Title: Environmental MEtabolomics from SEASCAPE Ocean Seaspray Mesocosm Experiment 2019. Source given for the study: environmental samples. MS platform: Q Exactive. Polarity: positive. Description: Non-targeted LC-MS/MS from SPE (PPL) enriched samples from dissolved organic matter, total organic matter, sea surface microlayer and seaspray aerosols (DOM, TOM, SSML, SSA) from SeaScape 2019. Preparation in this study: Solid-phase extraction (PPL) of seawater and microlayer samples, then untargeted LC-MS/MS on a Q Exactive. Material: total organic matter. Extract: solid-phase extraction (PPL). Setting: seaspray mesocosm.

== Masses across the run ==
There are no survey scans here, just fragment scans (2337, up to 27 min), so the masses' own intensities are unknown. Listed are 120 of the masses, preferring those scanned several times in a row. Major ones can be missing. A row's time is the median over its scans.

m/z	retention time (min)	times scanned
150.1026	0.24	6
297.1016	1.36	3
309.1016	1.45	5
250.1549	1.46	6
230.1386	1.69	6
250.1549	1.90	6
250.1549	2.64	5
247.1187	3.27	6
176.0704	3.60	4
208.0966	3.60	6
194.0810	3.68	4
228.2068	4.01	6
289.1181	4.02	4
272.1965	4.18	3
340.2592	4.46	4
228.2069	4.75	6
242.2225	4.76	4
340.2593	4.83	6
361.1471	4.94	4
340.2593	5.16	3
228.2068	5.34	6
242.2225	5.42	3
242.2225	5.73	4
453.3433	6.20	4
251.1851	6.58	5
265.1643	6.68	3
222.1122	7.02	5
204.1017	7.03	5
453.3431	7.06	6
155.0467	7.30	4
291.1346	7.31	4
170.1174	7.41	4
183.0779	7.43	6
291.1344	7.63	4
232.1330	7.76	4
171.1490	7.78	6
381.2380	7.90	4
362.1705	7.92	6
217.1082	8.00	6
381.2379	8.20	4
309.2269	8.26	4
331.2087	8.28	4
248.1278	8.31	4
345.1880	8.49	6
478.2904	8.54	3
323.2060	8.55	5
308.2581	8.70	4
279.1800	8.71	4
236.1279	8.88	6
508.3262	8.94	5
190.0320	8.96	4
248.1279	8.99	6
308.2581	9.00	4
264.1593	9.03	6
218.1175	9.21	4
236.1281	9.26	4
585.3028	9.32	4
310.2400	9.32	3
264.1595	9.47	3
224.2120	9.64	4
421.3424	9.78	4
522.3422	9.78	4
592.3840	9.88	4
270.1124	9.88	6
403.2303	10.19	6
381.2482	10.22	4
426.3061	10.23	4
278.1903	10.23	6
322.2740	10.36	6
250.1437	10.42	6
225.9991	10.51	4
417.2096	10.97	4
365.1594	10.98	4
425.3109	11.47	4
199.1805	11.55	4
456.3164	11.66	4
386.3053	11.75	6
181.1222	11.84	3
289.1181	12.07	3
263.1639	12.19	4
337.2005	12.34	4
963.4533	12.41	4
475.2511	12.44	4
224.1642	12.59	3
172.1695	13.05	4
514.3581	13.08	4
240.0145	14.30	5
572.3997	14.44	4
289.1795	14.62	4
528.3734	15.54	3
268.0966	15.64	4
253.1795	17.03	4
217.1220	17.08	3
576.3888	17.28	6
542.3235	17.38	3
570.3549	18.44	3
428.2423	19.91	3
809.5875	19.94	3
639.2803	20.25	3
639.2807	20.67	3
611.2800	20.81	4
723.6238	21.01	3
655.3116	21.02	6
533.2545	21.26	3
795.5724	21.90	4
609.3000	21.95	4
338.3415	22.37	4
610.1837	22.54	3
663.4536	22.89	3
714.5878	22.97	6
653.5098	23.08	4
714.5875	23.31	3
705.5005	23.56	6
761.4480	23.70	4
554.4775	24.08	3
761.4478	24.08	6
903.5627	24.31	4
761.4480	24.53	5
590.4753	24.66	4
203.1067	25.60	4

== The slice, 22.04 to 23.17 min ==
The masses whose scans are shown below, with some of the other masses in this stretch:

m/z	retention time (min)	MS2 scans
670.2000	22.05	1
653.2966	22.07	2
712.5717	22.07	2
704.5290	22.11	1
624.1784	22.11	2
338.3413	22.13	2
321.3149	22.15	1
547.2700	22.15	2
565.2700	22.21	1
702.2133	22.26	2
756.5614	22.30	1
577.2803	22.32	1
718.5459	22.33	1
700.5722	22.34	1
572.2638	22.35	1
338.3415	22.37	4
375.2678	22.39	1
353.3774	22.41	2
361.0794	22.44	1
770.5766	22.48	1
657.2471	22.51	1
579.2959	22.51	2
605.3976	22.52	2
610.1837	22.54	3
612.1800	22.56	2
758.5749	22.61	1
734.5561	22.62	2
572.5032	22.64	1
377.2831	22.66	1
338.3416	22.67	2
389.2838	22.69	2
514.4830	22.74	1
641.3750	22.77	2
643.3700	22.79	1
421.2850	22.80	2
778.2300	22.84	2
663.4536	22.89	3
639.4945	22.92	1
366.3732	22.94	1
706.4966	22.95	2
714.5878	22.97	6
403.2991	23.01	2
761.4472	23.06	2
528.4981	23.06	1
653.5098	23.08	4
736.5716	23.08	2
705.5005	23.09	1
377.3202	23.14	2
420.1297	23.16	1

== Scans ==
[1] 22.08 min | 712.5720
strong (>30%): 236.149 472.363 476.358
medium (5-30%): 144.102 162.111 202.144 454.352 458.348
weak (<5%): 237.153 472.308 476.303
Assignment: Tentative composition C41H78NO8+.
Assigned peaks:
476.358 C25H50NO7+
472.363 C26H50NO6+
458.348 C25H48NO6+
454.352 C26H48NO5+
236.149 C10H22NO5+
202.144 C10H20NO3+
144.102 C7H14NO2+

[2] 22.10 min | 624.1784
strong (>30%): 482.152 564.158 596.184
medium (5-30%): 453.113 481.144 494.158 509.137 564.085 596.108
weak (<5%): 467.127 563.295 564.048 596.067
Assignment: Losses from the precursor: CO to 596.184, C2H4O2 to 564.158. No formula scored well. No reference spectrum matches.

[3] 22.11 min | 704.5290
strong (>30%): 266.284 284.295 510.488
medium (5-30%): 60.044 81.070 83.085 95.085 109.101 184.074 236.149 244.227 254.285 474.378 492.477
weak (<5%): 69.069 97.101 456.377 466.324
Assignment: Tentatively Alpha-Galactouronosylceramide II, CCCCCCCCCCCCCCCC(O)C(COC1OC(C(=O)O)C(O)C(O)C1O)NC(=O)C(O)CCCCCCCCCCCC or a related isomer (C38H73NO10, [M+H]+). Likely class: Sphingolipids.
Assigned peaks:
510.488 C32H64NO3+ loss of C6H10O7
492.477 C32H62NO2+
474.378 C26H52NO6+
284.295 C18H38NO+
266.284 C18H36N+
254.285 C17H36N+
244.227 C14H30NO2+
236.149 C10H22NO5+
109.101 C8H13+
97.101 C7H13+
95.085 C7H11+
83.085 C6H11+
81.070 C6H9+
69.069 C5H9+
60.044 C2H6NO+

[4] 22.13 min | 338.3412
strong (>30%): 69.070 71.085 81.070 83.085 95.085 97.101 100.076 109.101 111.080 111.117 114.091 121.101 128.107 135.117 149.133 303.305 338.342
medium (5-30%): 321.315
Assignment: C22H44NO+; most likely C22H43NO as [M+H]+. No structure assigned.
Assigned peaks:
338.342 C22H44NO+ (precursor)
321.315 C22H41O+ loss of NH3
303.305 C22H39+ loss of H2O + NH3
149.133 C11H17+
135.117 C10H15+
128.107 C7H14NO+
121.101 C9H13+
114.091 C6H12NO+
111.117 C8H15+
111.080 C7H11O+
109.101 C8H13+
100.076 C5H10NO+
97.101 C7H13+
95.085 C7H11+
83.085 C6H11+
81.070 C6H9+
71.085 C5H11+
69.070 C5H9+

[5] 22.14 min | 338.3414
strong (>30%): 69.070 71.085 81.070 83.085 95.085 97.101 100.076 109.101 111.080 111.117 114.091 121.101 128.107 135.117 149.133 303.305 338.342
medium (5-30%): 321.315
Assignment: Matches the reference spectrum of FA 22:1 amide: C22H43NO, ion [M+H]+.
Assigned peaks:
338.342 C22H44NO+ (precursor)
321.315 C22H41O+ loss of NH3
303.305 C22H39+ loss of H2O + NH3
149.133 C11H17+
135.117 C10H15+
128.107 C7H14NO+
121.101 C9H13+
114.091 C6H12NO+
111.117 C8H15+
111.080 C7H11O+
109.101 C8H13+
100.076 C5H10NO+
97.101 C7H13+
95.085 C7H11+
83.085 C6H11+
81.070 C6H9+
71.085 C5H11+
69.070 C5H9+

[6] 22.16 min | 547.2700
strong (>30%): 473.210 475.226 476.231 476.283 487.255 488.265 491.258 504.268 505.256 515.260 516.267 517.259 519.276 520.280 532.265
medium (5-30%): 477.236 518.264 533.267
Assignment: Losses from the precursor: CO to 519.276, CH2O to 517.259. No formula scored well. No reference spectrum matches.

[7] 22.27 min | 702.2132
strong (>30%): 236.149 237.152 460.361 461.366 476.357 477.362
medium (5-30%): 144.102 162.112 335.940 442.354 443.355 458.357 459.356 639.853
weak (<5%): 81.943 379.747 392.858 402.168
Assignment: Reads as siloxane background ion. A better scan would help confirm this.

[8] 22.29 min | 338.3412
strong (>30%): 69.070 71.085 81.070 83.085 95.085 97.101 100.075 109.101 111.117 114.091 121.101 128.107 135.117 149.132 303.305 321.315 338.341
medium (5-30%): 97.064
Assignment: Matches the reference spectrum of FA 22:1 amide: C22H43NO, ion [M+H]+.
Assigned peaks:
338.341 C22H44NO+ (precursor)
321.315 C22H41O+ loss of NH3
303.305 C22H39+ loss of H2O + NH3
149.132 C11H17+
135.117 C10H15+
128.107 C7H14NO+
121.101 C9H13+
114.091 C6H12NO+
111.117 C8H15+
109.101 C8H13+
100.075 C5H10NO+
97.101 C7H13+
97.064 C6H9O+
95.085 C7H11+
83.085 C6H11+
81.070 C6H9+
71.085 C5H11+
69.070 C5H9+

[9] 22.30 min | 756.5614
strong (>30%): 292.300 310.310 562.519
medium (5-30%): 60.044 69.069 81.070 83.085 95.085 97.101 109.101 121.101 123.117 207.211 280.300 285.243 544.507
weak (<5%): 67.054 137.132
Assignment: Tentatively CCCCC=CCCCCCCCCC(O)C(=O)NC(COC1OC(C(=O)O)C(O)C(O)C1O)C(O)CCCCCCCCCC=CCCCCCC or a related isomer (C42H77NO10, [M+H]+).
Ranked candidates for C42H77NO10 [M+H]+:
CCCCC=CCCCCCCCCC(O)C(=O)NC(COC1OC(C(=O)O)C(O)C(O)C1O)C(O)CCCCCCCCCC=CCCCCCC 0.19
not listed 0.81
Assigned peaks:
562.519 C36H68NO3+ loss of C6H10O7
544.507 C36H66NO2+
310.310 C20H40NO+
292.300 C20H38N+
285.243 C17H33O3+
280.300 C19H38N+
207.211 C15H27+
137.132 C10H17+
123.117 C9H15+
121.101 C9H13+
109.101 C8H13+
97.101 C7H13+
95.085 C7H11+
83.085 C6H11+
81.070 C6H9+
69.069 C5H9+
67.054 C5H7+
60.044 C2H6NO+

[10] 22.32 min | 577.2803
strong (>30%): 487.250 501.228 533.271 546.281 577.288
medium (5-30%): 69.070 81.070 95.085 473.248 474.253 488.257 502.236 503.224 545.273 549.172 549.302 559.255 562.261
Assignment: Small ions: 95.085 C7H11+, 81.070 C6H9+, 69.070 C5H9+. No formula scored well. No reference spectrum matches.

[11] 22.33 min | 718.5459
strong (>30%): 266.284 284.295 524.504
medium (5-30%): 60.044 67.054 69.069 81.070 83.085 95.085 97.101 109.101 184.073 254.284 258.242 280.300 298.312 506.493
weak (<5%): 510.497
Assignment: Tentatively CCCCCCCCCCCCCCCC(O)C(COC1OC(C(=O)O)C(O)C(O)C1O)NC(=O)C(O)CCCCCCCCCCCCC or a related isomer (C39H75NO10, [M+H]+).
Assigned peaks:
524.504 C33H66NO3+ loss of C6H10O7
506.493 C33H64NO2+
284.295 C18H38NO+
280.300 C19H38N+
266.284 C18H36N+
258.242 C15H32NO2+
254.284 C17H36N+
109.101 C8H13+
97.101 C7H13+
95.085 C7H11+
83.085 C6H11+
81.070 C6H9+
69.069 C5H9+
67.054 C5H7+
60.044 C2H6NO+

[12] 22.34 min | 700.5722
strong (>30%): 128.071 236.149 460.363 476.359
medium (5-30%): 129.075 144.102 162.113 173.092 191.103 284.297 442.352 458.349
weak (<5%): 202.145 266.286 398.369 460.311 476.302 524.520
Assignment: Tentative composition C40H78NO8+.
Assigned peaks:
524.520 C37H66N+
476.359 C25H50NO7+
460.363 C25H50NO6+
442.352 C25H48NO5+
236.149 C10H22NO5+
202.145 C10H20NO3+
162.113 C7H16NO3+
144.102 C7H14NO2+
128.071 C6H10NO2+

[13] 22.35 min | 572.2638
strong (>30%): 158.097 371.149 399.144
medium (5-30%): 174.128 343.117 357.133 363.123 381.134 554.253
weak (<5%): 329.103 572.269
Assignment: Formula only (level 4): ion C34H38NO7+; adduct uncertain.
Assigned peaks:
572.269 C34H38NO7+ (precursor)
554.253 C34H36NO6+ loss of H2O
399.144 C22H23O7+ loss of C12H15N
381.134 C22H21O6+ loss of C12H17NO
371.149 C21H23O6+
363.123 C22H19O5+
357.133 C20H21O6+
343.117 C19H19O6+
329.103 C18H17O6+
174.128 C12H16N+
158.097 C11H12N+

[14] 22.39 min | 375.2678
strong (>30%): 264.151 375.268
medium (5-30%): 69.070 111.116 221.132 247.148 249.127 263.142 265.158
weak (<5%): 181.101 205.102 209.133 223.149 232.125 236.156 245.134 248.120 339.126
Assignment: Tentative composition C27H35O+.
Ranked candidates for C27H34O [M+H]+:
CC(C)CC=CC(C)C1CC=C2C3=C(C=CC21C)C1(C)CCC(=O)C=C1C=C3 (in silico) 0.15
not listed 0.85
Assigned peaks:
375.268 C27H35O+ (precursor)
265.158 C19H21O+ loss of C8H14
264.151 C19H20O+•
263.142 C19H19O+ loss of C8H16
249.127 C18H17O+ loss of C9H18
247.148 C19H19+ loss of C8H16O
221.132 C17H17+ loss of C10H18O
209.133 C16H17+ loss of C11H18O
205.102 C16H13+ loss of C11H22O
181.101 C14H13+ loss of C13H22O
111.116 C8H15+
69.070 C5H9+

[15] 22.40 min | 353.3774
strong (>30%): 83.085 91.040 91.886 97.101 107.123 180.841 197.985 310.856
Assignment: Tentatively the lipid FOH 24:1 (C24H48O, [M+H]+).

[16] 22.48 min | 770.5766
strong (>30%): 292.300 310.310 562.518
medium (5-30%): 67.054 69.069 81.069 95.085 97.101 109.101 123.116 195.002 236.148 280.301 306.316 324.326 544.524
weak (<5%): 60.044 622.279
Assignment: Small ions: 109.101 C8H13+, 97.101 C7H13+, 95.085 C7H11+, 81.069 C6H9+, 69.069 C5H9+, 67.054 C5H7+. No formula scored well. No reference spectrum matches.

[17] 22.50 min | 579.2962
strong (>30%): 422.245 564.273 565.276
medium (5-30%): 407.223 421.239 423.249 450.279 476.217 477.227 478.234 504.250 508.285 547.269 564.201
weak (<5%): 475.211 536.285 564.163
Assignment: C35H39N4O4+; most likely C35H38N4O4 as [M+H]+. No structure assigned.
Ranked candidates for C35H38N4O4 [M+H]+:
CCC1=C(C)C2=NC1=CC1=C(C)C3=C(O)CC(=C4NC(=C(C)C5=NC(=C2)C(C(C)=O)=C5C)C(C)C4CCC(=O)OC)C3=N1 0.12
CCC(O)=C1C2=NC(=C1C)C=C1NC(=C3CC(=O)C4=C(C)C(=CC5=NC(=C2)C(C)=C5CC)N=C34)C(CCC(=O)OC)C1C 0.06
not listed 0.82
Assigned peaks:
564.273 C34H36N4O4+•
547.269 C34H35N4O3+ loss of CH4O
508.285 C34H38NO3+ loss of CHN3O
477.227 C30H29N4O2+ loss of C5H10O2
475.211 C30H27N4O2+ loss of C5H12O2
450.279 C32H36NO+ loss of C3H3N3O3
407.223 C27H27N4+ loss of C8H12O4

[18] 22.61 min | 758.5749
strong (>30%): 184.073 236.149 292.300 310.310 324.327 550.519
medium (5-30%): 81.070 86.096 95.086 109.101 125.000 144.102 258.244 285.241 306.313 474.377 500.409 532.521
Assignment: Small ions: 144.102 C7H14NO2+, 109.101 C8H13+, 95.086 C7H11+, 86.096 C5H12N+, 81.070 C6H9+. No formula scored well. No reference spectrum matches.

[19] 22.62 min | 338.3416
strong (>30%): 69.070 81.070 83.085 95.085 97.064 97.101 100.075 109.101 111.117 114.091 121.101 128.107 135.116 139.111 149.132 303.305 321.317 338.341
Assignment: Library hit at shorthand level: FA 22:1 amide | C22H43NO | [M+H]+.
Assigned peaks:
338.341 C22H44NO+ (precursor)
303.305 C22H39+ loss of H2O + NH3
149.132 C11H17+
139.111 C9H15O+ loss of C13H29N
135.116 C10H15+
128.107 C7H14NO+
121.101 C9H13+
114.091 C6H12NO+
111.117 C8H15+
109.101 C8H13+
100.075 C5H10NO+
97.101 C7H13+
97.064 C6H9O+
95.085 C7H11+
83.085 C6H11+
81.070 C6H9+
69.070 C5H9+

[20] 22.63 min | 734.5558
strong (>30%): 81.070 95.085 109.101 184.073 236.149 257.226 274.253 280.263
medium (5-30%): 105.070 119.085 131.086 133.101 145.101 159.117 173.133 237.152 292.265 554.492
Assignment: Level 4: C43H75NO8 | [M+H]+.
Assigned peaks:
554.492 C37H64NO2+ loss of C6H12O6
280.263 C18H34NO+
274.253 C19H32N+
257.226 C19H29+
236.149 C10H22NO5+
173.133 C13H17+
159.117 C12H15+
145.101 C11H13+
133.101 C10H13+
131.086 C10H11+
119.085 C9H11+
109.101 C8H13+
105.070 C8H9+
95.085 C7H11+
81.070 C6H9+

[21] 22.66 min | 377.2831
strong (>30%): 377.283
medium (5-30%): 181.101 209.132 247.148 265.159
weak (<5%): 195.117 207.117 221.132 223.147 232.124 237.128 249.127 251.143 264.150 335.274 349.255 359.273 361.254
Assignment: Tentative composition C27H37O+.
Assigned peaks:
377.283 C27H37O+ (precursor)
359.273 C27H35+ loss of H2O
265.159 C19H21O+ loss of C8H16
264.150 C19H20O+•
251.143 C18H19O+ loss of C9H18
249.127 C18H17O+ loss of C9H20
247.148 C19H19+ loss of C8H18O
237.128 C17H17O+ loss of C10H20
232.124 C18H16+•
221.132 C17H17+ loss of C10H20O
209.132 C16H17+ loss of C11H20O
207.117 C16H15+ loss of C11H22O
195.117 C15H15+ loss of C12H22O
181.101 C14H13+ loss of C13H24O

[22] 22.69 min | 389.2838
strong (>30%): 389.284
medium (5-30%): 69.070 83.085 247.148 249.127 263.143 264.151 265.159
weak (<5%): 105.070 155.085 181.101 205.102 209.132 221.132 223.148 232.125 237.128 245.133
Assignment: Formula only (level 4): ion C28H37O+; adduct uncertain.
Assigned peaks:
389.284 C28H37O+ (precursor)
265.159 C19H21O+ loss of C9H16
264.151 C19H20O+•
263.143 C19H19O+ loss of C9H18
249.127 C18H17O+ loss of C10H20
247.148 C19H19+ loss of C9H18O
245.133 C19H17+ loss of C9H20O
237.128 C17H17O+ loss of C11H20
223.148 C17H19+ loss of C11H18O
221.132 C17H17+ loss of C11H20O
209.132 C16H17+ loss of C12H20O
205.102 C16H13+ loss of C12H24O
181.101 C14H13+
155.085 C12H11+
105.070 C8H9+
83.085 C6H11+
69.070 C5H9+

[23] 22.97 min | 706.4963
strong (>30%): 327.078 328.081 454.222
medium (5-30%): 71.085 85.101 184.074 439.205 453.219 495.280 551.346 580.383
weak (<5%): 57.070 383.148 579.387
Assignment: Small ions: 85.101 C6H13+, 71.085 C5H11+. No formula scored well. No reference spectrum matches.

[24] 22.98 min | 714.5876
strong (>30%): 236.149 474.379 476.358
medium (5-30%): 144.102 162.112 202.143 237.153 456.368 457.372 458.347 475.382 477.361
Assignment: Tentative composition C41H80NO8+.
Assigned peaks:
476.358 C25H50NO7+
474.379 C26H52NO6+
458.347 C25H48NO6+
456.368 C26H50NO5+
236.149 C10H22NO5+
202.143 C10H20NO3+
162.112 C7H16NO3+
144.102 C7H14NO2+

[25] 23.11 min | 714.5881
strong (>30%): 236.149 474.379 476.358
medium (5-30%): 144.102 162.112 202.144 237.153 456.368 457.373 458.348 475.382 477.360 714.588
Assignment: Tentative composition C41H80NO8+.
Assigned peaks:
714.588 C41H80NO8+ (precursor)
476.358 C25H50NO7+
474.379 C26H52NO6+
458.348 C25H48NO6+
456.368 C26H50NO5+
236.149 C10H22NO5+
202.144 C10H20NO3+
162.112 C7H16NO3+
144.102 C7H14NO2+

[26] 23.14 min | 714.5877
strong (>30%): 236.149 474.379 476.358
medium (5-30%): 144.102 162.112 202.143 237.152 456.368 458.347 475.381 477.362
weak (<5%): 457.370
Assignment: Tentative composition C41H80NO8+.
Assigned peaks:
476.358 C25H50NO7+
474.379 C26H52NO6+
458.347 C25H48NO6+
456.368 C26H50NO5+
236.149 C10H22NO5+
202.143 C10H20NO3+
162.112 C7H16NO3+
144.102 C7H14NO2+

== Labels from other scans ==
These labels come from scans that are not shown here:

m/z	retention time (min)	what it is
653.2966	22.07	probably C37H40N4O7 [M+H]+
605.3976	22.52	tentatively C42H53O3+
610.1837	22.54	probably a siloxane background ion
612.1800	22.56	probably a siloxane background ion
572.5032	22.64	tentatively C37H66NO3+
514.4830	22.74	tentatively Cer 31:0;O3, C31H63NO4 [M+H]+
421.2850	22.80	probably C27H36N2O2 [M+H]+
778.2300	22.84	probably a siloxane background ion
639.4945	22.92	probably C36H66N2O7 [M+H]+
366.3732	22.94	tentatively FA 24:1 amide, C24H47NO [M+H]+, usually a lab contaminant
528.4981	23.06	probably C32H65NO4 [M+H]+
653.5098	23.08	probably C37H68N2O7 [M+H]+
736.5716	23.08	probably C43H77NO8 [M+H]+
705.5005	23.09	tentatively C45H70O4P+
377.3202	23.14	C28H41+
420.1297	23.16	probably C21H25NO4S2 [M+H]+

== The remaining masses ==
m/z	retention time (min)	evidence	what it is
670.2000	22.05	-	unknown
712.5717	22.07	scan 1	tentatively C41H78NO8+
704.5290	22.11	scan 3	tentatively Alpha-Galactouronosylceramide II or an isomer, C38H73NO10 [M+H]+
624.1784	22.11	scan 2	unknown
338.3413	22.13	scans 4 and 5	putatively FA 22:1 amide, C22H43NO [M+H]+, usually a lab contaminant
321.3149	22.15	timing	probably [M+H-NH3]+ of the molecule that gives 338.3413 (putatively FA 22:1 amide), usually a lab contaminant
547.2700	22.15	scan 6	unknown
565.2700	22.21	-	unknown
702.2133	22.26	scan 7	probably a siloxane background ion
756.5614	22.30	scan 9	tentatively CCCCC=CCCCCCCCCC(O)C(=O)NC(COC1OC(C(=O)O)C(O)C(O)C1O)C(O)CCCCCCCCCC=CCCCCCC or an isomer, C42H77NO10 [M+H]+
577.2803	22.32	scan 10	unknown
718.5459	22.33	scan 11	tentatively CCCCCCCCCCCCCCCC(O)C(COC1OC(C(=O)O)C(O)C(O)C1O)NC(=O)C(O)CCCCCCCCCCCCC or an isomer, C39H75NO10 [M+H]+
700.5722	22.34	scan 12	tentatively C40H78NO8+
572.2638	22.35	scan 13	C34H38NO7+
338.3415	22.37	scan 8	putatively FA 22:1 amide, C22H43NO [M+H]+, usually a lab contaminant
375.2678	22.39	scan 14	tentatively C27H35O+
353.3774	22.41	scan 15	tentatively FOH 24:1, C24H48O [M+H]+
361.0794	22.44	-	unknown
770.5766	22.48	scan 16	unknown
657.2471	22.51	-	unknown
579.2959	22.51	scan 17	probably C35H38N4O4 [M+H]+
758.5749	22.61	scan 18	unknown
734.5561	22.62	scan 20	probably C43H75NO8 [M+H]+
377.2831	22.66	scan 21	tentatively C27H37O+
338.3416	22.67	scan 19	putatively FA 22:1 amide, C22H43NO [M+H]+, usually a lab contaminant
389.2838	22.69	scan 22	C28H37O+
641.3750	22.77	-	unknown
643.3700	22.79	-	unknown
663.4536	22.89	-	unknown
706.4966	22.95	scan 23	unknown
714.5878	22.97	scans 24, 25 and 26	tentatively C41H80NO8+
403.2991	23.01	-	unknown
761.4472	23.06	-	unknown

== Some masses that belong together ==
- At 22.13 min, 2 masses probably come from one molecule, putatively FA 22:1 amide (C22H43NO), usually a lab contaminant: 338.3413 [M+H]+ and 321.3149 [M+H-NH3]+.